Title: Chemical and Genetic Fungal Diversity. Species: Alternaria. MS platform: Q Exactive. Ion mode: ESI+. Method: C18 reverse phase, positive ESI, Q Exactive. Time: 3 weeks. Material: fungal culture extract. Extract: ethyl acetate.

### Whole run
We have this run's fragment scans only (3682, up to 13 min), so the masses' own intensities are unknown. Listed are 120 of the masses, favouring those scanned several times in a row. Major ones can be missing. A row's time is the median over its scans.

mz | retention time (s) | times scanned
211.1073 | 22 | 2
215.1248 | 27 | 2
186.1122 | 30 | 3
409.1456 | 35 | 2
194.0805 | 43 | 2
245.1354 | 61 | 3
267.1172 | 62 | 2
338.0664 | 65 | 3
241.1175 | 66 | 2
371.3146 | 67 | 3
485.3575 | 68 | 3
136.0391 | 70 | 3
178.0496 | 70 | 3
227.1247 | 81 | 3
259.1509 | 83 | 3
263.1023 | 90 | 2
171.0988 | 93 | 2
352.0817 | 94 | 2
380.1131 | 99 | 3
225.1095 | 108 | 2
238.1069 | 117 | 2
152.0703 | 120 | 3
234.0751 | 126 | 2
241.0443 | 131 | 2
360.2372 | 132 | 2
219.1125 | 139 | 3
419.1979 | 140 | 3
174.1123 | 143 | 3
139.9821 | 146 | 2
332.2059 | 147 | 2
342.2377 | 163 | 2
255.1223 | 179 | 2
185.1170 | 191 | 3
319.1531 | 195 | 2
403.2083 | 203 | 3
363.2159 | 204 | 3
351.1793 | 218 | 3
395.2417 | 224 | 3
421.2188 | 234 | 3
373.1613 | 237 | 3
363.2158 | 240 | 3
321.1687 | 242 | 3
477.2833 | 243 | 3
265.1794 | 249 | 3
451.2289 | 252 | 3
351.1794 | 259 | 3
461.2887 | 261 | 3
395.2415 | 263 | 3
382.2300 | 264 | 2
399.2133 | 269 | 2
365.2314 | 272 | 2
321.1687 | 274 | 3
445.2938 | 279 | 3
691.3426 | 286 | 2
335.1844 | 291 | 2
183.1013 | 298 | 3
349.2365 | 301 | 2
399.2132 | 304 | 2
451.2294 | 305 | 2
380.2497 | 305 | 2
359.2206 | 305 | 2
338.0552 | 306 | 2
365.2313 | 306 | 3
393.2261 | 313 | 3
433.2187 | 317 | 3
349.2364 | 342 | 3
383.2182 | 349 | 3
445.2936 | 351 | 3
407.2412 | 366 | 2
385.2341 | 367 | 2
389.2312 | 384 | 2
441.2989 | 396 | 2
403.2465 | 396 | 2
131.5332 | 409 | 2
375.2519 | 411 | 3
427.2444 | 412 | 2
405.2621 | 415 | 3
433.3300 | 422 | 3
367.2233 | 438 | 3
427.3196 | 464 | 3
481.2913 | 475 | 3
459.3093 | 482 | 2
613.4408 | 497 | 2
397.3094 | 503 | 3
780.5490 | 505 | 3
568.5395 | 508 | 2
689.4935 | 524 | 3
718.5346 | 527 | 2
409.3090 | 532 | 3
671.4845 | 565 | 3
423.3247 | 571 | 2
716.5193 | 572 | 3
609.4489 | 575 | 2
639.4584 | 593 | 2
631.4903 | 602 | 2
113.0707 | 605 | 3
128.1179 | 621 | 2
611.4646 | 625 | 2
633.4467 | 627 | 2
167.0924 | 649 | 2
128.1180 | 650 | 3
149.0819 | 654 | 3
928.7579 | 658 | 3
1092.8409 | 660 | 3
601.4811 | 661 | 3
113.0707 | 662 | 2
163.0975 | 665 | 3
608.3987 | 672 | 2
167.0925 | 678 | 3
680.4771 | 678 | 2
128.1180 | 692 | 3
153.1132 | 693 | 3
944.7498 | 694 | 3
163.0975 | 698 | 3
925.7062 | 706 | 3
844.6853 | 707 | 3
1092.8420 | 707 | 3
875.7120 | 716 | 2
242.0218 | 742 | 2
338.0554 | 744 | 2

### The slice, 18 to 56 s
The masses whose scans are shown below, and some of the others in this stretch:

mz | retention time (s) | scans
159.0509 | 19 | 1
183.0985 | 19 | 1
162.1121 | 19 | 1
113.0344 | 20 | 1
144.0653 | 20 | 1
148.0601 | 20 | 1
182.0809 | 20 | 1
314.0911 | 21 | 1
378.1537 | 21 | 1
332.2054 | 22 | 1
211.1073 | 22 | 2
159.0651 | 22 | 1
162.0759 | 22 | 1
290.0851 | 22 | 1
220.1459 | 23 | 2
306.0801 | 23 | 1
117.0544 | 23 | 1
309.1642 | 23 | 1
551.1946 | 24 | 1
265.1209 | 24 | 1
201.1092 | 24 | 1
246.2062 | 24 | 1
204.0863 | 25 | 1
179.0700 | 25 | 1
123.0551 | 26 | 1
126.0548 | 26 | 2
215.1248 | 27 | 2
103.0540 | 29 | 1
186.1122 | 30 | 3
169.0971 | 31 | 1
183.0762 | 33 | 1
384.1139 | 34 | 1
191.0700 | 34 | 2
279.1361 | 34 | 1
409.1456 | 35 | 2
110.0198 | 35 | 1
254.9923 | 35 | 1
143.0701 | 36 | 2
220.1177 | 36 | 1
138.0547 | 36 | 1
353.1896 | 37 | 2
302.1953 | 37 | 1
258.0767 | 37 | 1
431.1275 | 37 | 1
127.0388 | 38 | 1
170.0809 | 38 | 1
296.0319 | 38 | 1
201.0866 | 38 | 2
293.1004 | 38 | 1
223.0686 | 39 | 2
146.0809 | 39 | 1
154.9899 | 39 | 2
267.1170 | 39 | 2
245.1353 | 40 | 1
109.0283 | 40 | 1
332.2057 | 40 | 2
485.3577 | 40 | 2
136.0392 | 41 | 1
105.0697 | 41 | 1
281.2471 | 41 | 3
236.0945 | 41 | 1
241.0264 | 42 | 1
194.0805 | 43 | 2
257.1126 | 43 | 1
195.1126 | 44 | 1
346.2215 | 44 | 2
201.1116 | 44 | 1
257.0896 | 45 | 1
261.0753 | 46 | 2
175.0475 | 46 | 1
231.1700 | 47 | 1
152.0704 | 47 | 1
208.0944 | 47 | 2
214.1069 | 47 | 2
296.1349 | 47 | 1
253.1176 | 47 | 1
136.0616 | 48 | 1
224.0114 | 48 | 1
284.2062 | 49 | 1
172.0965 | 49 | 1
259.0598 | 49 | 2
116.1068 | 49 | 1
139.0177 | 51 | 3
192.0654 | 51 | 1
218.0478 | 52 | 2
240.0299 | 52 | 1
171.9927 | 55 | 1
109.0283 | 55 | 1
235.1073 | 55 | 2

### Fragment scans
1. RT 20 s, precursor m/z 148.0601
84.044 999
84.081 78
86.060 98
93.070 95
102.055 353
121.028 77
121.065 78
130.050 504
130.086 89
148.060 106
The ion is C5H10NO4+. Class: Carboxylic acids and derivatives.
Peak formulas, by exact mass:
- m/z 84.044 C4H6NO+
- m/z 86.060 C4H8NO+
- m/z 102.055 C4H8NO2+
- m/z 130.050 C5H8NO3+
- m/z 148.060 C5H10NO4+ precursor

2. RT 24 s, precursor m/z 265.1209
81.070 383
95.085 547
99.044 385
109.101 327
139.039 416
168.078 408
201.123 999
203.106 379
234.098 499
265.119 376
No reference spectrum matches. Formula: undetermined. Fragments with one fitting formula: 109.101 C8H13+, 99.044 C5H7O2+, 95.085 C7H11+, 81.070 C6H9+.

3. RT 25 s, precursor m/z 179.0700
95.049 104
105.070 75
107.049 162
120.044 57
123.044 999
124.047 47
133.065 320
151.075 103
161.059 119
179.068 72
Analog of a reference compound (O=C1CCc2ccc(O)cc2O1); mass difference +14.0157, +CH2. Ion C10H11O3+, neutral C10H10O3. Treat the relationship as a lead only.
Peak formulas, by exact mass:
- m/z 95.049 C6H7O+
- m/z 105.070 C8H9+
- m/z 123.044 C7H7O2+
- m/z 133.065 C9H9O+
- m/z 151.075 C9H11O2+
- m/z 161.059 C10H9O2+
- m/z 179.068 C10H11O3+ precursor

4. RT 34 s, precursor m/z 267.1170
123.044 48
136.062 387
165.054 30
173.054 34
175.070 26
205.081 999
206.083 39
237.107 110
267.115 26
Ion C8H16N6NaO3+, likely [M+Na]+ of C8H16N6O3; structure open.
Peak formulas, by exact mass:
- m/z 136.062 C5H6N5+
- m/z 205.081 C6H10N6NaO+
- m/z 237.107 C7H14N6NaO2+
- m/z 267.115 C8H16N6NaO3+ precursor
Candidates for C8H16N6O3 [M+Na]+, with the chance of each:
- 0.47 COCN(COC)c1nc(N)nc(NCO)n1
- 0.10 COCNc1nc(NCO)nc(NCOC)n1
- 0.05 COCNc1nc(N)nc(N(CO)COC)n1
- 0.38 other

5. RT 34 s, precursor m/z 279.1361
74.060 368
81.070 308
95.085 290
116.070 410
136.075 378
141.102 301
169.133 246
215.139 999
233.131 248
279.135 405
Best ion formula, uncertain: C11H23N2O4S+. A better scan would help confirm this.
Peak formulas, by exact mass:
- m/z 74.060 C3H8NO+
- m/z 81.070 C6H9+
- m/z 95.085 C7H11+
- m/z 116.070 C5H10NO2+
- m/z 136.075 C8H10NO+
- m/z 141.102 C7H13N2O+
- m/z 169.133 C9H17N2O+
- m/z 215.139 C10H19N2O3+
- m/z 233.131 C10H21N2O2S+
- m/z 279.135 C11H23N2O4S+ precursor

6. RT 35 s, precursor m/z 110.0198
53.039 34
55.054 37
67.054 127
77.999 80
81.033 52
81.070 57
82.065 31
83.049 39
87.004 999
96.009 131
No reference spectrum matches. Formula: undetermined.

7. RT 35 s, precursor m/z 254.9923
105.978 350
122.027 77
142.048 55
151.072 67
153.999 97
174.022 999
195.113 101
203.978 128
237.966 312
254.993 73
Ion C6H11N2O3S3+, likely [M+H]+ of C6H10N2O3S3; structure open.
Peak formulas, by exact mass:
- m/z 105.978 C2H4NS2+
- m/z 122.027 C3H8NO2S+
- m/z 153.999 C3H8NO2S2+
- m/z 174.022 C6H8NO3S+
- m/z 203.978 C6H6NO3S2+
- m/z 237.966 C6H8NO3S3+
- m/z 254.993 C6H11N2O3S3+ precursor
Candidates for C6H10N2O3S3 [M+H]+, with the chance of each:
- 0.11 NC1CSSSCC(C(=O)O)NC1=O (in silico)
- 0.89 other

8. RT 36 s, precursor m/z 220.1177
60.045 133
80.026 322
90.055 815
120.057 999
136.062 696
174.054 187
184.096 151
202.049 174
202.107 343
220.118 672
[M+H]+ of C9H17NO5, probably pantothenic acid, CC(C)(CO)C(O)C(=O)NCCC(=O)O. A better scan would help confirm this.
Peak formulas, by exact mass:
- m/z 60.045 C2H6NO+
- m/z 80.026 C5H4O+•
- m/z 90.055 C3H8NO2+
- m/z 120.057 C8H8O+•
- m/z 184.096 C9H14NO3+
- m/z 202.107 C9H16NO4+
- m/z 220.118 C9H18NO5+ precursor
Candidates for C9H17NO5 [M+H]+, with the chance of each:
- 0.73 pantothenic acid, CC(C)(CO)C(O)C(=O)NCCC(=O)O
- 0.03 3-[(3,5-dihydroxy-3-methylpentanoyl)amino]propanoic acid, CC(O)(CCO)CC(=O)NCCC(=O)O
- 0.03 3-[(2,4-dihydroxy-4-methylpentanoyl)amino]propanoic acid, CC(C)(O)CC(O)C(=O)NCCC(=O)O
- 0.21 other

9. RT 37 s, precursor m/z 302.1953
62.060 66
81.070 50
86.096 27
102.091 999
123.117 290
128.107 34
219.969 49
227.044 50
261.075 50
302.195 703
[M+H]+ of C15H27NO5; best candidate, uncertain: CC1(C)CC(OC(=O)CCC(=O)O)CC(C)(C)N1CCO.
Peak formulas, by exact mass:
- m/z 62.060 C2H8NO+
- m/z 81.070 C6H9+
- m/z 102.091 C5H12NO+
- m/z 123.117 C9H15+
- m/z 302.195 C15H28NO5+ precursor
Candidates for C15H27NO5 [M+H]+, with the chance of each:
- 0.64 CC1(C)CC(OC(=O)CCC(=O)O)CC(C)(C)N1CCO
- 0.05 CC1(C)CC(O)CC(C)(C)N1CCOC(=O)CCC(=O)O
- 0.04 CCON1C(C)(C)CC(OC(=O)CCC(=O)O)CC1(C)C
- 0.03 CC(O)N1C(C)(C)CC(OC(=O)CCC(=O)O)CC1(C)C
- 0.24 other

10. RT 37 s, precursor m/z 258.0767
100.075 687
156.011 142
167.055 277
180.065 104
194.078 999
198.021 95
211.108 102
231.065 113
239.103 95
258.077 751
Best ion formula, uncertain: C9H17NNaO4S+.
Peak formulas, by exact mass:
- m/z 100.075 C5H10NO+
- m/z 156.011 C6H6NO2S+
- m/z 194.078 C8H13NNaO3+
- m/z 258.077 C9H17NNaO4S+ precursor

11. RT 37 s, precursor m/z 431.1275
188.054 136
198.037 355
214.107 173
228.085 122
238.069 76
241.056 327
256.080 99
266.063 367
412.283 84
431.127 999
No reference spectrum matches. Formula: undetermined.

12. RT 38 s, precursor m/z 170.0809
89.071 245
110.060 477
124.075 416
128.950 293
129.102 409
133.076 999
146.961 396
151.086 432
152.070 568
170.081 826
The ion is C8H12NO3+.

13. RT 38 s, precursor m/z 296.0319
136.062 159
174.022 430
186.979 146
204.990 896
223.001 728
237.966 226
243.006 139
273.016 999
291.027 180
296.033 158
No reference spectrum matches. Formula: undetermined.

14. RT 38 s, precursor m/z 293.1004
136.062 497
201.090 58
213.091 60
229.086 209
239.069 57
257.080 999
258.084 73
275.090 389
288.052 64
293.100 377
[M+H]+ of C15H16O6, probably Altenuene, COc1cc(O)c2c(c1)C1=CC(O)C(O)CC1(C)OC2=O.
Peak formulas, by exact mass:
- m/z 201.090 C13H13O2+
- m/z 213.091 C14H13O2+
- m/z 229.086 C14H13O3+
- m/z 239.069 C15H11O3+
- m/z 257.080 C15H13O4+
- m/z 275.090 C15H15O5+
- m/z 293.100 C15H17O6+ precursor
Candidates for C15H16O6 [M+H]+, with the chance of each:
- 0.89 Altenuene, COc1cc(O)c2c(c1)C1=CC(O)C(O)CC1(C)OC2=O
- 0.11 other

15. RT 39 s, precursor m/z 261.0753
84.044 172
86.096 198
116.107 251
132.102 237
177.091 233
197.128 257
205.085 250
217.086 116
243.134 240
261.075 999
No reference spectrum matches. Formula: undetermined. Neutral losses: CO2 to 217.086. Fragments with one fitting formula: 132.102 C6H14NO2+, 116.107 C6H14NO+, 86.096 C5H12N+, 84.044 C4H6NO+. Often a marker: 86.096 (leucine or isoleucine immonium), 84.044 (glutamate or glutamine fragment); isomers are possible.

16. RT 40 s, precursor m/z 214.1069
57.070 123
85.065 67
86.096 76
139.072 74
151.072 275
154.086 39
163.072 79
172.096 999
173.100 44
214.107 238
Ion C10H16NO4+, likely [M+H]+ of C10H15NO4; structure open.
Peak formulas, by exact mass:
- m/z 57.070 C4H9+
- m/z 85.065 C5H9O+
- m/z 86.096 C5H12N+
- m/z 172.096 C8H14NO3+
- m/z 214.107 C10H16NO4+ precursor

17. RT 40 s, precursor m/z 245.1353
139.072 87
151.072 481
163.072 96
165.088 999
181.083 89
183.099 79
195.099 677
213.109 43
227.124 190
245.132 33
Appears at about the same time as scan 4, and together they fit one molecule, C8H16N6O3, as [M+Na]+ there and [M+H]+ here. That would make the ion C8H17N6O3+.
Peak formulas, by exact mass:
- m/z 163.072 C6H7N6+
- m/z 165.088 C6H9N6+
- m/z 181.083 C6H9N6O+
- m/z 183.099 C6H11N6O+
- m/z 195.099 C7H11N6O+
- m/z 213.109 C7H13N6O2+
- m/z 227.124 C8H15N6O2+

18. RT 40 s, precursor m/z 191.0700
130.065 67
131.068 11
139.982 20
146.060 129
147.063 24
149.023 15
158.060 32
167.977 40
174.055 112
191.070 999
Reads as calcium adduct ion (CaC5H15N2O3+).

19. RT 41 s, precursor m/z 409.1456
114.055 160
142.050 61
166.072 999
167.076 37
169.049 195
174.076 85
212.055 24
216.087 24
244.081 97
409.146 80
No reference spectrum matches. Ranked ion formulas (unconfirmed): C16H21N6O7+ 0.75. The first would be C16H20N6O7 as [M+H]+. Under C16H21N6O7+: fragments: 244.081 C10H14NO6+, 174.076 C7H12NO4+, 169.049 C8H9O4+, 166.072 C6H8N5O+, 142.050 C6H8NO3+, 114.055 C5H8NO2+.

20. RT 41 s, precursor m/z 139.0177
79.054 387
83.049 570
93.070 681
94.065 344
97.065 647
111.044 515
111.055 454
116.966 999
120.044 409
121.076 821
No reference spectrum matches. Formula: undetermined.

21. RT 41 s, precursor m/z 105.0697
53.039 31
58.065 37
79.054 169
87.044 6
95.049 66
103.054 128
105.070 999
The ion is C8H9+. May be an in-source fragment.

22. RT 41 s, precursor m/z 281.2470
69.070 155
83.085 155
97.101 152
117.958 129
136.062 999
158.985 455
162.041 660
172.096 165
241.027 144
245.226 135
The ion is C18H33O2+. A better scan would help confirm this. Some main peaks are unassigned, so the spectrum may be mixed.

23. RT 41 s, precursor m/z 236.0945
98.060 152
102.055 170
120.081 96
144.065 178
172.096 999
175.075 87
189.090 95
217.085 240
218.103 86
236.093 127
Ion C9H18NO4S+, likely [M+H]+ of C9H17NO4S; structure open. Class: Carboxylic acids and derivatives.
Peak formulas, by exact mass:
- m/z 98.060 C5H8NO+
- m/z 102.055 C4H8NO2+
- m/z 120.081 C8H10N+
- m/z 144.065 C6H10NO3+
- m/z 172.096 C8H14NO3+
- m/z 236.093 C9H18NO4S+ precursor
Candidates for C9H17NO4S [M+H]+, with the chance of each:
- 0.15 CCOC(=O)C(CCS(C)=O)NC(C)=O (in silico)
- 0.04 CSCCC(NC(C)=O)C(=O)OCCO (in silico)
- 0.81 other

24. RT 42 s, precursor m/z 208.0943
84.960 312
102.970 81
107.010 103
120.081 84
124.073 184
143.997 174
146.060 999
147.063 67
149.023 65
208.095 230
The ion is C9H15NNaO3+. This ion alone may not settle the call.

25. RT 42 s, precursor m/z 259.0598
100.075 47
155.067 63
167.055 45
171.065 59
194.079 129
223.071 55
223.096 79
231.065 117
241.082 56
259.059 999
The ion is C14H11O5+. A better scan would help confirm this.

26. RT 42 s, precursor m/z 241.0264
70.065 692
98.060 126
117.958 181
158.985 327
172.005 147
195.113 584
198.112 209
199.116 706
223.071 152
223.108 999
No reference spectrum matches. Formula: undetermined. Fragments with one fitting formula: 98.060 C5H8NO+.

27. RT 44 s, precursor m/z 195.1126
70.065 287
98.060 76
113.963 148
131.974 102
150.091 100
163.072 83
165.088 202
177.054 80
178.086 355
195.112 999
Best ion formula, uncertain: C10H15N2O2+.
Peak formulas, by exact mass:
- m/z 70.065 C4H8N+
- m/z 98.060 C5H8NO+
- m/z 150.091 C9H12NO+
- m/z 178.086 C10H12NO2+
- m/z 195.112 C10H15N2O2+ precursor

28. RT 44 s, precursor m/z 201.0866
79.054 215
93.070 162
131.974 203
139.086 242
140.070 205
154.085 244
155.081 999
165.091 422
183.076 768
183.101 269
Ion C8H13N2O4+, likely [M+H]+ of C8H12N2O4; structure open.
Peak formulas, by exact mass:
- m/z 79.054 C6H7+
- m/z 93.070 C7H9+
- m/z 139.086 C7H11N2O+
- m/z 140.070 C7H10NO2+
- m/z 155.081 C7H11N2O2+
- m/z 183.076 C8H11N2O3+

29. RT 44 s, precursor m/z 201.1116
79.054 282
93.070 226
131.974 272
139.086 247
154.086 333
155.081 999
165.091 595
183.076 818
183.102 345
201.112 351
Ion C10H17O4+, likely [M+H]+ of C10H16O4; structure open.

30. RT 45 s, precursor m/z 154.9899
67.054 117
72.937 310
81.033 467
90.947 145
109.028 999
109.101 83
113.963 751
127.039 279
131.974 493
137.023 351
Reads as iron adduct ion (FeC4H7N2O+).

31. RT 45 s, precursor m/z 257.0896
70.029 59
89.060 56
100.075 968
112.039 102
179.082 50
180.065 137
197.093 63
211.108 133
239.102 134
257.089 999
Best ion formula, uncertain: C12H14N2NaO3+. This ion alone may not settle the call.
Peak formulas, by exact mass:
- m/z 70.029 C3H4NO+
- m/z 100.075 C5H10NO+
- m/z 112.039 C5H6NO2+
- m/z 180.065 C9H10NO3+
- m/z 257.089 C12H14N2NaO3+ precursor

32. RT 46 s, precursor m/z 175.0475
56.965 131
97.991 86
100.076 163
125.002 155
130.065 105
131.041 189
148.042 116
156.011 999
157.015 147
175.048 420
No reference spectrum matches. Formula: undetermined.

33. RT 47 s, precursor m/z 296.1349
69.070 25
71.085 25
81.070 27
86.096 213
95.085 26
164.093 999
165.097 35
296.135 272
[M+H]+ of C12H17N5O4; a weak lead is n6-ethyladenosine, CCNc1ncnc2c1ncn2C1OC(CO)C(O)C1O or something close to it. Class: Purine nucleosides.
Peak formulas, by exact mass:
- m/z 86.096 C5H12N+
- m/z 164.093 C7H10N5+
- m/z 296.135 C12H18N5O4+ precursor

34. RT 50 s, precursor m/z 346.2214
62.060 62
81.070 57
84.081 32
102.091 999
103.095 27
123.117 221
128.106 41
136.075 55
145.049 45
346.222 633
The ion is C17H32NO6+.
Peak formulas, by exact mass:
- m/z 62.060 C2H8NO+
- m/z 81.070 C6H9+
- m/z 102.091 C5H12NO+
- m/z 123.117 C9H15+
- m/z 128.106 C7H14NO+
- m/z 136.075 C8H10NO+
- m/z 145.049 C6H9O4+
- m/z 346.222 C17H32NO6+ precursor

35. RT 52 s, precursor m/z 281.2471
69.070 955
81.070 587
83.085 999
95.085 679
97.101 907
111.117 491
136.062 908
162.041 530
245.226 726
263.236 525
FA 18:2, C18H32O2, [M+H]+ (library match). Class: fatty acid.
Peak formulas, by exact mass:
- m/z 69.070 C5H9+
- m/z 81.070 C6H9+
- m/z 83.085 C6H11+
- m/z 95.085 C7H11+
- m/z 97.101 C7H13+
- m/z 111.117 C8H15+
- m/z 245.226 C18H29+
- m/z 263.236 C18H31O+

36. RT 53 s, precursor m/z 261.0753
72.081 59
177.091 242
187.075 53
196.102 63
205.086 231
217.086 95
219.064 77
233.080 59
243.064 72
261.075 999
The ion is C14H13O5+.
Peak formulas, by exact mass:
- m/z 177.091 C11H13O2+
- m/z 187.075 C12H11O2+
- m/z 205.086 C12H13O3+
- m/z 217.086 C13H13O3+
- m/z 219.064 C12H11O4+
- m/z 233.080 C13H13O4+
- m/z 243.064 C14H11O4+
- m/z 261.075 C14H13O5+ precursor
Candidates for C14H12O5 [M+H]+, with the chance of each:
- 0.05 COc1cc(O)c2c(=O)oc3c(c2c1)C(=O)CC3C
- 0.05 1-deoxyrubralactone, COc1cc(O)c2c(=O)oc3c(c2c1)C(C)CC3=O
- 0.04 6-hydroxy-2,3,8-trimethyl-4-oxochromene-5,7-dicarbaldehyde, Cc1oc2c(C)c(C=O)c(O)c(C=O)c2c(=O)c1C
- 0.86 other

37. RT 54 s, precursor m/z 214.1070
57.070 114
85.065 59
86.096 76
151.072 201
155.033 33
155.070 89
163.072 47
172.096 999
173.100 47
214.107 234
The ion is C10H16NO4+.
Peak formulas, by exact mass:
- m/z 57.070 C4H9+
- m/z 85.065 C5H9O+
- m/z 86.096 C5H12N+
- m/z 155.070 C8H11O3+
- m/z 172.096 C8H14NO3+
- m/z 214.107 C10H16NO4+ precursor

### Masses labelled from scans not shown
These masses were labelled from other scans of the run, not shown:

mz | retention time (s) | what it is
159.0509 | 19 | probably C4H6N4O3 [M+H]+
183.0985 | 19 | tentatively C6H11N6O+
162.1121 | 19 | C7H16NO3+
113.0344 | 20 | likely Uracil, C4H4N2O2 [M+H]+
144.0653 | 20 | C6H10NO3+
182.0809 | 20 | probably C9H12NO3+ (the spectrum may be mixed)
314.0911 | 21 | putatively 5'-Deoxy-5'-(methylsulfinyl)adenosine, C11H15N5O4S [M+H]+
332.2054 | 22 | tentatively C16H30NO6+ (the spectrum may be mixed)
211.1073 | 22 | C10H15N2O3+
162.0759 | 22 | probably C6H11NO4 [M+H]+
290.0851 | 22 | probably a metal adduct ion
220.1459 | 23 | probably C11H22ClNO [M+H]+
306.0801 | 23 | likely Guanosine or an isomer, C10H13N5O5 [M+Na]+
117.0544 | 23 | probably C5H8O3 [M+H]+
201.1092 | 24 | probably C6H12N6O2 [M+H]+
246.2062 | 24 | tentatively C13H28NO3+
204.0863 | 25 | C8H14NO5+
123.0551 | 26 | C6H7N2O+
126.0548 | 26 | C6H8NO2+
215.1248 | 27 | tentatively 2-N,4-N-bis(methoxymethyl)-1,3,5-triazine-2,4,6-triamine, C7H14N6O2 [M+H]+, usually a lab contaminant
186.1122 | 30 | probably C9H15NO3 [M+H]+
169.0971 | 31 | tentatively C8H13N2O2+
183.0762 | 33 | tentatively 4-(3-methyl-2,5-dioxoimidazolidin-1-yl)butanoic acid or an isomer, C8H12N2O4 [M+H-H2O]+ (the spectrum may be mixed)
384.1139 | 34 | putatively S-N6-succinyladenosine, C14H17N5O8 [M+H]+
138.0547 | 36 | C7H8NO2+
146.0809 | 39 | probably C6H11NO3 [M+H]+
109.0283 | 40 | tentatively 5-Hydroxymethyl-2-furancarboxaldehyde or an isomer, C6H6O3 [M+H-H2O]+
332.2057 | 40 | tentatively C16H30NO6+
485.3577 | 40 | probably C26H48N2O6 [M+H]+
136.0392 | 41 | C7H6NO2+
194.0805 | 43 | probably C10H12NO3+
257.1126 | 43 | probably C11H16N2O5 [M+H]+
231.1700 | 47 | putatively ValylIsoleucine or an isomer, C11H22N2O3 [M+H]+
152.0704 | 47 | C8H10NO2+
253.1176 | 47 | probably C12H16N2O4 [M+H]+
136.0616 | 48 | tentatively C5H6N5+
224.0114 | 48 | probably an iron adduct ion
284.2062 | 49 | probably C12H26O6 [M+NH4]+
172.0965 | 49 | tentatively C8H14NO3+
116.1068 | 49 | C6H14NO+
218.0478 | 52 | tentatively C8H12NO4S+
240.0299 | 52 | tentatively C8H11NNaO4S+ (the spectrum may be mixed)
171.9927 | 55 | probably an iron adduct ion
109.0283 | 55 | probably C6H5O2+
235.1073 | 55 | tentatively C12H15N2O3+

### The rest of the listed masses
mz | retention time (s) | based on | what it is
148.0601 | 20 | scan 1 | C5H10NO4+
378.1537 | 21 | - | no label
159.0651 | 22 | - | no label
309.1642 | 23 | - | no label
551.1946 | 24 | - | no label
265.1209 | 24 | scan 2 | no label
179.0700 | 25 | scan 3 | C10H11O3+
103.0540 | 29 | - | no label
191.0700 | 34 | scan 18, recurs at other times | probably a calcium adduct ion (perhaps background, or a peak's tail)
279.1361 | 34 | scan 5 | tentatively C11H23N2O4S+
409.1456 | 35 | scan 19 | no label
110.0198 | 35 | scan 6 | no label
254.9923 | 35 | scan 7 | probably C6H10N2O3S3 [M+H]+
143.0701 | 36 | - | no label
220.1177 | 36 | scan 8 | likely pantothenic acid, C9H17NO5 [M+H]+
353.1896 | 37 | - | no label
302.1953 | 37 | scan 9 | tentatively CC1(C)CC(OC(=O)CCC(=O)O)CC(C)(C)N1CCO, C15H27NO5 [M+H]+, usually a lab contaminant
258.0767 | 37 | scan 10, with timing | probably [M+Na]+ of the molecule that gives 236.0945 (C9H17NO4S)
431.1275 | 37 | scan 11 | no label
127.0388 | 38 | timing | probably [M+H]+ of the molecule that gives 109.0283 (tentatively 5-Hydroxymethyl-2-furancarboxaldehyde or an isomer)
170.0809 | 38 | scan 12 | probably C8H12NO3+
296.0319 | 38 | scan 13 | no label
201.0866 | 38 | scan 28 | probably C8H12N2O4 [M+H]+
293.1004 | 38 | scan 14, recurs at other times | likely Altenuene, C15H16O6 [M+H]+ (perhaps background, or a peak's tail)
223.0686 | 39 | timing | probably [M+Na]+ of the molecule that gives 201.0866 (C8H12N2O4)
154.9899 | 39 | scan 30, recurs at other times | probably an iron adduct ion (perhaps background, or a peak's tail)
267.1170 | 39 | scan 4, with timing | probably [M+Na]+ of the molecule that gives 245.1353 (C8H16N6O3)
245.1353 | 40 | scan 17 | probably C8H16N6O3 [M+H]+
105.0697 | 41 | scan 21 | probably C8H9+
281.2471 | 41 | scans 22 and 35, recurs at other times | putatively FA 18:2, C18H32O2 [M+H]+ (perhaps background, or a peak's tail)
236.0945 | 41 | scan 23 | probably C9H17NO4S [M+H]+
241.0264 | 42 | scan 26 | no label
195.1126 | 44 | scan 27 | tentatively C10H15N2O2+
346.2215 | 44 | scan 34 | C17H32NO6+
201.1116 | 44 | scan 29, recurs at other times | probably C10H16O4 [M+H]+ (perhaps background, or a peak's tail)
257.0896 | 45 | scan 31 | tentatively C12H14N2NaO3+
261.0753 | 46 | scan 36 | C14H13O5+
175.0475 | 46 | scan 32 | no label
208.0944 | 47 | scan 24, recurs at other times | probably C9H15NNaO3+ (perhaps background, or a peak's tail)
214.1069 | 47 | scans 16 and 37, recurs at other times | probably C10H15NO4 [M+H]+ (perhaps background, or a peak's tail)
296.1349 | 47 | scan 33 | tentatively n6-ethyladenosine or an isomer, C12H17N5O4 [M+H]+
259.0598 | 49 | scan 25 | probably C14H11O5+
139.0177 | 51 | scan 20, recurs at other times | no label (perhaps background, or a peak's tail)
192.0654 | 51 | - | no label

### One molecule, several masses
- At 38 s, 2 masses probably come from one molecule, C8H12N2O4: 201.0866 [M+H]+ and 223.0686 [M+Na]+.
- At 40 s, 2 masses probably come from one molecule, C8H16N6O3: 245.1353 [M+H]+ and 267.1170 [M+Na]+.
- At 40 s, 2 masses probably come from one molecule, tentatively 5-Hydroxymethyl-2-furancarboxaldehyde or an isomer (C6H6O3): 109.0283 [M+H-H2O]+ and 127.0388 [M+H]+.
- At 41 s, 2 masses probably come from one molecule, C9H17NO4S: 236.0945 [M+H]+ and 258.0767 [M+Na]+.